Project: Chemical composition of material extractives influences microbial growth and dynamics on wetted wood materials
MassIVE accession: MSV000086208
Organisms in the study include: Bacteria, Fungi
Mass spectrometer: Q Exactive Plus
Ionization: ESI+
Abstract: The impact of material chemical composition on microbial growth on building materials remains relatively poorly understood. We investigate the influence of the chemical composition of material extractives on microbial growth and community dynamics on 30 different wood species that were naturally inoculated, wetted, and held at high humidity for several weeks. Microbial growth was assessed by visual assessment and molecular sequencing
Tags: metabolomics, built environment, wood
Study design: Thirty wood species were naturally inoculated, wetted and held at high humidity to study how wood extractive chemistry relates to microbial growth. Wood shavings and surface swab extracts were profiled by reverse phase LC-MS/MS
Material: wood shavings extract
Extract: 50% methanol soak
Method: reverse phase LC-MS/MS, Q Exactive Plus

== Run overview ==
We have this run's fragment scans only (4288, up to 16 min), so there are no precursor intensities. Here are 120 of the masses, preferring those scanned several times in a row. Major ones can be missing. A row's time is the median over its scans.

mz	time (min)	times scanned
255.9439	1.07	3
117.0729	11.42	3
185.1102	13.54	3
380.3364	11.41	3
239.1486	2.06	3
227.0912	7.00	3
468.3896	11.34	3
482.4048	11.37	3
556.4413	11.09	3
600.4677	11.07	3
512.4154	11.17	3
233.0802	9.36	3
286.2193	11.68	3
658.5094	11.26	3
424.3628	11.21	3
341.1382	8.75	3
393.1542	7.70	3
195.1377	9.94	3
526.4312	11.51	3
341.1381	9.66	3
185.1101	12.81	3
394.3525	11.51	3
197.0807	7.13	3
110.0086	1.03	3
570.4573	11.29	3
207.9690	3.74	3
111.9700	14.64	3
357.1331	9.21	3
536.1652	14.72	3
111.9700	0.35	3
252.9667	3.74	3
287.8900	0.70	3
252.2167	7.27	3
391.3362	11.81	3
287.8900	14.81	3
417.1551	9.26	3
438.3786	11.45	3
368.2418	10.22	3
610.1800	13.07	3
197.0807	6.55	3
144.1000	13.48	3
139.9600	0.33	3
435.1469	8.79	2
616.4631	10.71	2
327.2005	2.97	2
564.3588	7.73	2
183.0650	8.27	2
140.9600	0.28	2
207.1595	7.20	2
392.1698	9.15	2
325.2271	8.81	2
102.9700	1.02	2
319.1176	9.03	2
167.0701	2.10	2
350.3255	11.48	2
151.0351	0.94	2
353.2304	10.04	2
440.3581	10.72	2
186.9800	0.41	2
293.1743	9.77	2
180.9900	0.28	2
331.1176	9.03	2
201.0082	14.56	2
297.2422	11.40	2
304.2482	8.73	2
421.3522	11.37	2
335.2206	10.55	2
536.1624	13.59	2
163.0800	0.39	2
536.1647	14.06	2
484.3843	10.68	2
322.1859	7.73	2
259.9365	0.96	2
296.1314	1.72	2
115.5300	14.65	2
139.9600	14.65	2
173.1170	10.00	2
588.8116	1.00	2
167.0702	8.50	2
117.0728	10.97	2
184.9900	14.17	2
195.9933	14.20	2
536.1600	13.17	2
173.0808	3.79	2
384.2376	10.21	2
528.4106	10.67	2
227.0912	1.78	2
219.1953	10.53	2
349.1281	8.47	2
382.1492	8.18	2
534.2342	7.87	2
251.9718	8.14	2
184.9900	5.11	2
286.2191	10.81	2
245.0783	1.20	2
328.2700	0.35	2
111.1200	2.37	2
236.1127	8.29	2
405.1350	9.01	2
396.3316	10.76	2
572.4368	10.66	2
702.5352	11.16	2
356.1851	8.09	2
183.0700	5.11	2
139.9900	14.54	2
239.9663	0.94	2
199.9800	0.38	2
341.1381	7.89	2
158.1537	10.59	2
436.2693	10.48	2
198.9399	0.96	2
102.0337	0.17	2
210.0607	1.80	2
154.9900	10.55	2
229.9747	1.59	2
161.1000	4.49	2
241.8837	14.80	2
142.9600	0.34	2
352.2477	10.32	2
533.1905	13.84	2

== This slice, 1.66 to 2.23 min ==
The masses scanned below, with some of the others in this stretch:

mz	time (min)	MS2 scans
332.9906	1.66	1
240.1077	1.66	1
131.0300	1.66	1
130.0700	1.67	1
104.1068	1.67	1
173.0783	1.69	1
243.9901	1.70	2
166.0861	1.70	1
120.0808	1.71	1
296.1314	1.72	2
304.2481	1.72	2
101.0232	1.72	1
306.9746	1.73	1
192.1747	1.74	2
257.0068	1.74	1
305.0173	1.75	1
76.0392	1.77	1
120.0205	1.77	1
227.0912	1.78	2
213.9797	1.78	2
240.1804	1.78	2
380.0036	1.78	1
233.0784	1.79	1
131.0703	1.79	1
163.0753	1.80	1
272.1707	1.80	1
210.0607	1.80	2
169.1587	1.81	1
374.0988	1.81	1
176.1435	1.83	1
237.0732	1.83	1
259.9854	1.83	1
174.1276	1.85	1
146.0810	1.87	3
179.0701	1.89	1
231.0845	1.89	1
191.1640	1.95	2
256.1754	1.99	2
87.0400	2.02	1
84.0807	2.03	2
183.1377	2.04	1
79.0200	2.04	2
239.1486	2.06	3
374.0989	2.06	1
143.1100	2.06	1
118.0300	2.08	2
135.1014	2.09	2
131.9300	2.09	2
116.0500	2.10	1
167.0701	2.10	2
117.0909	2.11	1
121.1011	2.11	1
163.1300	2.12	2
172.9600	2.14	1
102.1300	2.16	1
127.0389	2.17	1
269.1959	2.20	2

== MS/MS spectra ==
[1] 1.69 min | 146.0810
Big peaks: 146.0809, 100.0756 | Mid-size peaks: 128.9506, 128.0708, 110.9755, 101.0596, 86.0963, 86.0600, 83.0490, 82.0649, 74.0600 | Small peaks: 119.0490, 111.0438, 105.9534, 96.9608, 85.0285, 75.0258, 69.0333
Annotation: Composition C6H12NO3+; not identified further. Confidence 0.99.
Annotated peaks: m/z 69.0333 C4H5O+ (C2H7NO2 lost) | m/z 74.0600 C3H8NO+ (C3H4O2 lost) | m/z 82.0649 C5H8N+ (CH2O2 + H2O lost) | m/z 83.0490 C5H7O+ (CH5NO2 lost) | m/z 85.0285 C4H5O2+ (C2H7NO lost) | m/z 86.0600 C4H8NO+ (C2H4O2 lost) | m/z 100.0756 C5H10NO+ (CH2O2 lost) | m/z 101.0596 C5H9O2+ (CH3NO lost) | m/z 111.0438 C6H7O2+ (H2O + NH3 lost) | m/z 128.0708 C6H10NO2+ (H2O lost) | m/z 146.0809 C6H12NO3+ precursor

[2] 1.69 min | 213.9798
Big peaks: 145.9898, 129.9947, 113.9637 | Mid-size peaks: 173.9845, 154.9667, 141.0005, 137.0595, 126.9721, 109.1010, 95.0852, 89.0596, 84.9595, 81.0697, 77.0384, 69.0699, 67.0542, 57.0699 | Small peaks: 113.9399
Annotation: Tentative formulas, best first: C7H4NO5S+, score 0.25. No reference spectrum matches.

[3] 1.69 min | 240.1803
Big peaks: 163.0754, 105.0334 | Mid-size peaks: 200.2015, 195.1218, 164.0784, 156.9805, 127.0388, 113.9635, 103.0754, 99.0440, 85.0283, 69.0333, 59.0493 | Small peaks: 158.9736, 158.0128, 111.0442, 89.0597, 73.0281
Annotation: Composition C10H26NO5+; not identified further.

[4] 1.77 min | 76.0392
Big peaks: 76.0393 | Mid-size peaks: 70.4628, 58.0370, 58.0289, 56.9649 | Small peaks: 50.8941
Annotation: C2H6NO2+; most likely C2H5NO2 as [M+H]+. No structure assigned.

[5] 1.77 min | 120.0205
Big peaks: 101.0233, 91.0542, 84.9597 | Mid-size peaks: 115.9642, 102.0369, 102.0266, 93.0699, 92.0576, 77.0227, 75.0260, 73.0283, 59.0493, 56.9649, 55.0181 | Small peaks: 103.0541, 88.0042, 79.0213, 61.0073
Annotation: Small ions: 59.0493 C3H7O+, 55.0181 C3H3O+. No formula scored well. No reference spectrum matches.

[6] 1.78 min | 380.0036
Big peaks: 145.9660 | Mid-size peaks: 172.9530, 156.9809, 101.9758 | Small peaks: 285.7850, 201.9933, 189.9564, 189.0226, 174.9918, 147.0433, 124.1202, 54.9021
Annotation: Likely inorganic or metal-containing ion. Confidence 0.65.

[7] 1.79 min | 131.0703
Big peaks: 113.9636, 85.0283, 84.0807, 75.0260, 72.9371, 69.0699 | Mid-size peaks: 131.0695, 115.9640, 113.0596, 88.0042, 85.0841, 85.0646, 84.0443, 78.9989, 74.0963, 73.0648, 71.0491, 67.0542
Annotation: Neutral losses: H2O to 113.0596, C2H6O to 85.0283, C2H4O2 to 71.0491, CH2O2 + H2O to 67.0542. Small ions: 85.0283 C4H5O2+, 84.0443 C4H6NO+, 69.0699 C5H9+, 67.0542 C5H7+. Possible markers: 84.0443 (glutamate or glutamine fragment). No formula scored well. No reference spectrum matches.

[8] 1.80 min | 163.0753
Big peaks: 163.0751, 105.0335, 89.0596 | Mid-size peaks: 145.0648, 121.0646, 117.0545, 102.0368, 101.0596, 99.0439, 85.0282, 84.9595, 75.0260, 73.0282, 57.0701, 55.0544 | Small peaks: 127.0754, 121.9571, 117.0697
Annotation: C10H11O2+; most likely C10H10O2 as [M+H]+. No structure assigned. Confidence 0.73.
Structure candidates for C10H10O2 [M+H]+, most likely first: Benzoylacetone, CC(=O)CC(=O)c1ccccc1 (32%) | not listed (68%)
Annotated peaks: m/z 55.0544 C4H7+ | m/z 73.0282 C3H5O2+ (C7H6 lost) | m/z 85.0282 C4H5O2+ (C6H6 lost) | m/z 99.0439 C5H7O2+ (C5H4 lost) | m/z 105.0335 C7H5O+ (C3H6O lost) | m/z 117.0697 C9H9+ (CH2O2 lost) | m/z 121.0646 C8H9O+ (C2H2O lost) | m/z 145.0648 C10H9O+ (H2O lost) | m/z 163.0751 C10H11O2+ precursor

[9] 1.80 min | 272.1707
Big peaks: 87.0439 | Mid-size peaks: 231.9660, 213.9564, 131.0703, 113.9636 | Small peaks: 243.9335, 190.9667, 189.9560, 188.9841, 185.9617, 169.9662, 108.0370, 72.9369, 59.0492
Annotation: No formula scored well. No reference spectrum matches.

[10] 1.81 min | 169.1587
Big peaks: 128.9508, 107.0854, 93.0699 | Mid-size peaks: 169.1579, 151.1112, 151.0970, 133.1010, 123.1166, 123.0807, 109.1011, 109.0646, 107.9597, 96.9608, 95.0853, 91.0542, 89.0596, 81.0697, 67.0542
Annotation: C11H21O+; most likely C11H20O as [M+H]+. No structure assigned. Some main peaks are unassigned, so the spectrum may be mixed.

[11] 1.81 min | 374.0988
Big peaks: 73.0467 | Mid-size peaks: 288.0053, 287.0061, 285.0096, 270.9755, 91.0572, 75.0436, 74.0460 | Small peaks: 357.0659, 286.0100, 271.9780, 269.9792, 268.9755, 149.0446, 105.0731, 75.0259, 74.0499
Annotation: Likely metal adduct ion. Confidence 0.53.

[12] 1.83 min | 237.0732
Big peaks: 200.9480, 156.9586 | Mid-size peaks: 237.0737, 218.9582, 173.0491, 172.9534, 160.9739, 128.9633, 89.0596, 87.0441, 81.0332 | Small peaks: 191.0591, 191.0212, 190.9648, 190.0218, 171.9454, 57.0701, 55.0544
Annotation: Tentative composition C10H14NaO5+. Another ion of the same compound would help confirm this. Some main peaks are unassigned, so the spectrum may be mixed.

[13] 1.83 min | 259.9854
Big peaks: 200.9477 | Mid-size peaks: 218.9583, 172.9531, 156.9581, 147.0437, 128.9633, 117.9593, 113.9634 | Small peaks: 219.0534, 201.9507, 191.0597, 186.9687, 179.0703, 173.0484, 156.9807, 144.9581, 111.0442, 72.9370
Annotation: Tentative composition C8H9Cl2NNaO3+. Confidence 0.59.
Annotated peaks: m/z 172.9531 C5H4Cl2NaO+ (C3H5NO2 lost) | m/z 200.9477 C6H4Cl2NaO2+ (C2H5NO lost) | m/z 218.9583 C6H6Cl2NaO3+ (C2H3N lost)

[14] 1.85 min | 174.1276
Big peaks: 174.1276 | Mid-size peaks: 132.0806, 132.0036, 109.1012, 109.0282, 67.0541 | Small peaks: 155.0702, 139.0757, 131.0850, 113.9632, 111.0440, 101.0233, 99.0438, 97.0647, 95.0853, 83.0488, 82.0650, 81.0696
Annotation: Tentative composition C12H16N+.

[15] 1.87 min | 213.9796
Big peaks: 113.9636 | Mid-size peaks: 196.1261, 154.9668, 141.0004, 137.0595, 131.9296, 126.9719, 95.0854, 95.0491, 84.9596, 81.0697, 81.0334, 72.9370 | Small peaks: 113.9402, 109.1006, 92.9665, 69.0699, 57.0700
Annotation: No formula scored well. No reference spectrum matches.

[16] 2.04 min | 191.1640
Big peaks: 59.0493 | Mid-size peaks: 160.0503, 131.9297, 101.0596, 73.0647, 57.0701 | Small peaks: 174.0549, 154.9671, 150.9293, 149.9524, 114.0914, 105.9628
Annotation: C10H23O3+; most likely C10H22O3 as [M+H]+. No structure assigned. Confidence 0.95. Class: Organooxygen compounds.
Structure candidates for C10H22O3 [M+H]+, most likely first: 1-(1-butoxypropoxy)propan-1-ol, CCCCOC(CC)OC(O)CC (5%) | 3-(3-butoxypropoxy)propan-1-ol, CCCCOCCCOCCCO (in silico) (4%) | 1-(1-butoxypropan-2-yloxy)propan-2-ol, CCCCOCC(C)OCC(C)O (3%) | not listed (88%)
Annotated peaks: m/z 57.0701 C4H9+ | m/z 59.0493 C3H7O+ | m/z 73.0647 C4H9O+ | m/z 101.0596 C5H9O2+

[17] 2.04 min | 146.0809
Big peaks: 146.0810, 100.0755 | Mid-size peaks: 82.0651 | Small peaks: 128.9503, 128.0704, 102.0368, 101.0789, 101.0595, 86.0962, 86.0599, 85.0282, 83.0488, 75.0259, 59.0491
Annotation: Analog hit: 3-Methylglutaric acid | CC(CC(=O)O)CC(=O)O | [M+H]+ | delta -0.9840 | +HN -O. Formula C6H11NO3, [M+H]+. The formula is firmer than the structure.
Annotated peaks: m/z 59.0491 C3H7O+ (C3H5NO2 lost) | m/z 82.0651 C5H8N+ (CH2O2 + H2O lost) | m/z 83.0488 C5H7O+ (CH5NO2 lost) | m/z 100.0755 C5H10NO+ (CH2O2 lost) | m/z 101.0595 C5H9O2+ (CH3NO lost) | m/z 128.0704 C6H10NO2+ (H2O lost) | m/z 146.0810 C6H12NO3+ precursor

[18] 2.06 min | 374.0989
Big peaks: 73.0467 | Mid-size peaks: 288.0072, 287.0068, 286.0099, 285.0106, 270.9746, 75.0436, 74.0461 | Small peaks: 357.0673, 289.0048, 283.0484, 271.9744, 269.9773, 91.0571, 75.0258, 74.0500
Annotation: Likely metal adduct ion. Confidence 0.53.

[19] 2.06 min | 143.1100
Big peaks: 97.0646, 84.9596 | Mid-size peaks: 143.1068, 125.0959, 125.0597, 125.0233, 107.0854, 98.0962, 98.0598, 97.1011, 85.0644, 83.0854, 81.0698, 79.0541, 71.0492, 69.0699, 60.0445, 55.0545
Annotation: No formula scored well. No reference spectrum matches.

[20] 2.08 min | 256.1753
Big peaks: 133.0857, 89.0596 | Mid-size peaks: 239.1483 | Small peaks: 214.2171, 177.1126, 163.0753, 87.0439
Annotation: C10H22O6, seen as [M+NH4]+; assigned to pentaethylene glycol, OCCOCCOCCOCCOCCO. Confidence 0.91. Class: Organooxygen compounds.
Structure candidates for C10H22O6 [M+NH4]+, most likely first: pentaethylene glycol, OCCOCCOCCOCCOCCO (91%) | not listed (9%)
Annotated peaks: m/z 89.0596 C4H9O2+ from *CCOCCO | m/z 133.0857 C6H13O3+ from *CCOCCOCCO | m/z 177.1126 C8H17O4+ from *CCOCCOCCOCCO | m/z 239.1483 C10H23O6+ (NH3 lost)

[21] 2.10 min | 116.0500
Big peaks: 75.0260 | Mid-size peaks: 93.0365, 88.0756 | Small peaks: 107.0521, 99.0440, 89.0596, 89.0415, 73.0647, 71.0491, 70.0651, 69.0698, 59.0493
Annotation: No formula scored well. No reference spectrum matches.

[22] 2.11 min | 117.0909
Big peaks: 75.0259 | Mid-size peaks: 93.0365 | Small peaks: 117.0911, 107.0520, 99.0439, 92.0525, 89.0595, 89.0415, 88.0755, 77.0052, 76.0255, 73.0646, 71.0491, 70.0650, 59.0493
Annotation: Composition C6H13O2+; not identified further. A better scan would help confirm this. Some main peaks are unassigned, so the spectrum may be mixed.

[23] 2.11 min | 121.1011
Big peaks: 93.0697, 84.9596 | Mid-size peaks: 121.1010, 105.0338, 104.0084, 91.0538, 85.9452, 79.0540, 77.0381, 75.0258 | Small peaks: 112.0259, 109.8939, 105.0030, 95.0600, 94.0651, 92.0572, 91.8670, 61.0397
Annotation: Tentative composition C9H13+.

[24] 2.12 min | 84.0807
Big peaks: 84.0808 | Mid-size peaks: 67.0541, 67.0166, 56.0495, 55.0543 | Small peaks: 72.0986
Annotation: Composition C5H10N+; not identified further. Confidence 1.00.
Annotated peaks: m/z 55.0543 C4H7+ (CH3N lost) | m/z 56.0495 C3H6N+ (C2H4 lost) | m/z 67.0541 C5H7+ (NH3 lost) | m/z 84.0808 C5H10N+ precursor

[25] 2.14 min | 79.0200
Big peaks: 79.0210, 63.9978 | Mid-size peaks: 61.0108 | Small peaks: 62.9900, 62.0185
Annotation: Composition C2H7OS+; not identified further. Confidence 0.91.
Structure candidates for C2H6OS [M+H]+, most likely first: Dimethyl sulfoxide, C[S+](C)[O-] (15%) | 2-Mercaptoethanol, OCCS (7%) | methylsulfanyloxymethane, COSC (4%) | C=S(C)O (4%) | 1-sulfanylethanol, CC(O)S (4%) | not listed (66%)
Annotated peaks: m/z 61.0108 C2H5S+ (H2O lost) | m/z 79.0210 C2H7OS+ precursor

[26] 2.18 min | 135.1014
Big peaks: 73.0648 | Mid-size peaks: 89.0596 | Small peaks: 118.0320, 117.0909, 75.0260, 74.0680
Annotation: Likely 2-(2-Ethoxyethoxy)ethanol, CCOCCOCCO (C6H14O3, [M+H]+). Confidence 0.80. Class: Organooxygen compounds.
Structure candidates for C6H14O3 [M+H]+, most likely first: 2-(2-Ethoxyethoxy)ethanol, CCOCCOCCO (80%) | not listed (20%)
Annotated peaks: m/z 73.0648 C4H9O+ from *CCOCC | m/z 89.0596 C4H9O2+ (C2H6O lost)

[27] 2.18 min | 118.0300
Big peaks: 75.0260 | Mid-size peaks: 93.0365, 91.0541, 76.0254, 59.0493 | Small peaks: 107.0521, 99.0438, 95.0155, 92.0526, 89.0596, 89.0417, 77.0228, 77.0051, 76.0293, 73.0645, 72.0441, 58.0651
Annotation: Tentative composition C4H8NOS+. Confidence 0.84.
Annotated peaks: m/z 59.0493 C3H7O+ (CHNS lost) | m/z 75.0260 C3H7S+ (HNCO lost) | m/z 77.0051 C2H5OS+ (C2H3N lost)

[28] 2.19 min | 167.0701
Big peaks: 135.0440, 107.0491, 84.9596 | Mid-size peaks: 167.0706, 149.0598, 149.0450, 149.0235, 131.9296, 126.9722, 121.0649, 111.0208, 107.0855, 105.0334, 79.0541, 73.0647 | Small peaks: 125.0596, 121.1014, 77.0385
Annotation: C9H11O3+; most likely C9H10O3 as [M+H]+. No structure assigned.

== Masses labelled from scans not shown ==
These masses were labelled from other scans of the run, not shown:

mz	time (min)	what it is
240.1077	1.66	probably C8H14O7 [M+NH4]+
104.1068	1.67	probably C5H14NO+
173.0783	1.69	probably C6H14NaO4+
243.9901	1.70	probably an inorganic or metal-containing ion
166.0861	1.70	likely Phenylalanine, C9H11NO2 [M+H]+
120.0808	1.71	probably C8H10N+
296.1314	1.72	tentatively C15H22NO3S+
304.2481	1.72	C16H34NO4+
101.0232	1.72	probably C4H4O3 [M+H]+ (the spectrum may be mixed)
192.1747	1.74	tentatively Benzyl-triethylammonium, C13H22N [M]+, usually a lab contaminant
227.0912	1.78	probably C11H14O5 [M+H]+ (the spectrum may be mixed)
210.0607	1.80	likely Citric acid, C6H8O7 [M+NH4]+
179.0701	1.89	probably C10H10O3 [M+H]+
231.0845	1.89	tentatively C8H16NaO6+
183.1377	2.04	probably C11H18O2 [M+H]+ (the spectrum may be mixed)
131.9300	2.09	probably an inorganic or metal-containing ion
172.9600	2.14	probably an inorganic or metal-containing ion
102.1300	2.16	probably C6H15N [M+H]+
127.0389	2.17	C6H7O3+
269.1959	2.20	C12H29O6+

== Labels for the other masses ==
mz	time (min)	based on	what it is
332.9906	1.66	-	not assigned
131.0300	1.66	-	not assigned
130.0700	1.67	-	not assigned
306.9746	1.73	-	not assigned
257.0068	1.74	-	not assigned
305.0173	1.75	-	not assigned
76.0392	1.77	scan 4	probably C2H5NO2 [M+H]+
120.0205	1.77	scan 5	not assigned
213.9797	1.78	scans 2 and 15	not assigned
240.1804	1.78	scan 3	probably C10H26NO5+
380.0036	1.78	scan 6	probably an inorganic or metal-containing ion
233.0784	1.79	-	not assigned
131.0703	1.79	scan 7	not assigned
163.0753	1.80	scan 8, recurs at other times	probably C10H10O2 [M+H]+ (perhaps background, or a peak's tail)
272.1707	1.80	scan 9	not assigned
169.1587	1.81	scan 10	probably C11H20O [M+H]+ (the spectrum may be mixed)
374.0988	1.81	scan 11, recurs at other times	probably a metal adduct ion (perhaps background, or a peak's tail)
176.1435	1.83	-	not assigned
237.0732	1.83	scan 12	tentatively C10H14NaO5+ (the spectrum may be mixed)
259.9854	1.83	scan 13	tentatively C8H9Cl2NNaO3+
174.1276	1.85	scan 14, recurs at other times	tentatively C12H16N+ (perhaps background, or a peak's tail)
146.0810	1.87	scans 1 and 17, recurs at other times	probably C6H11NO3 [M+H]+ (perhaps background, or a peak's tail)
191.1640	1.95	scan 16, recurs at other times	probably C10H22O3 [M+H]+ (perhaps background, or a peak's tail)
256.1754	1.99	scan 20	pentaethylene glycol, C10H22O6 [M+NH4]+, usually a lab contaminant
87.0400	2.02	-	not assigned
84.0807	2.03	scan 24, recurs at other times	C5H10N+ (perhaps background, or a peak's tail)
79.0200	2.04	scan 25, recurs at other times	C2H7OS+ (perhaps background, or a peak's tail)
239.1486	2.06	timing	probably [M+H]+ of the molecule that gives 256.1754 (pentaethylene glycol), usually a lab contaminant
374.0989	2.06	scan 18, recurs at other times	probably a metal adduct ion (perhaps background, or a peak's tail)
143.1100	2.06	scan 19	not assigned
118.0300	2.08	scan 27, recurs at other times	tentatively C4H8NOS+ (perhaps background, or a peak's tail)
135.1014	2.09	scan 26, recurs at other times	likely 2-(2-Ethoxyethoxy)ethanol, C6H14O3 [M+H]+, usually a lab contaminant (perhaps background, or a peak's tail)
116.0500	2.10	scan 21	not assigned
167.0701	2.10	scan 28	probably C9H10O3 [M+H]+
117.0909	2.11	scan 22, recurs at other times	probably C6H13O2+ (the spectrum may be mixed) (perhaps background, or a peak's tail)
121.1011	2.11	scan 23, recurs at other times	tentatively C9H13+ (perhaps background, or a peak's tail)
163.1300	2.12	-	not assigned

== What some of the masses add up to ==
- At 1.99 min, 2 masses probably come from one molecule, pentaethylene glycol (C10H22O6), usually a lab contaminant: 256.1754 [M+NH4]+ and 239.1486 [M+H]+.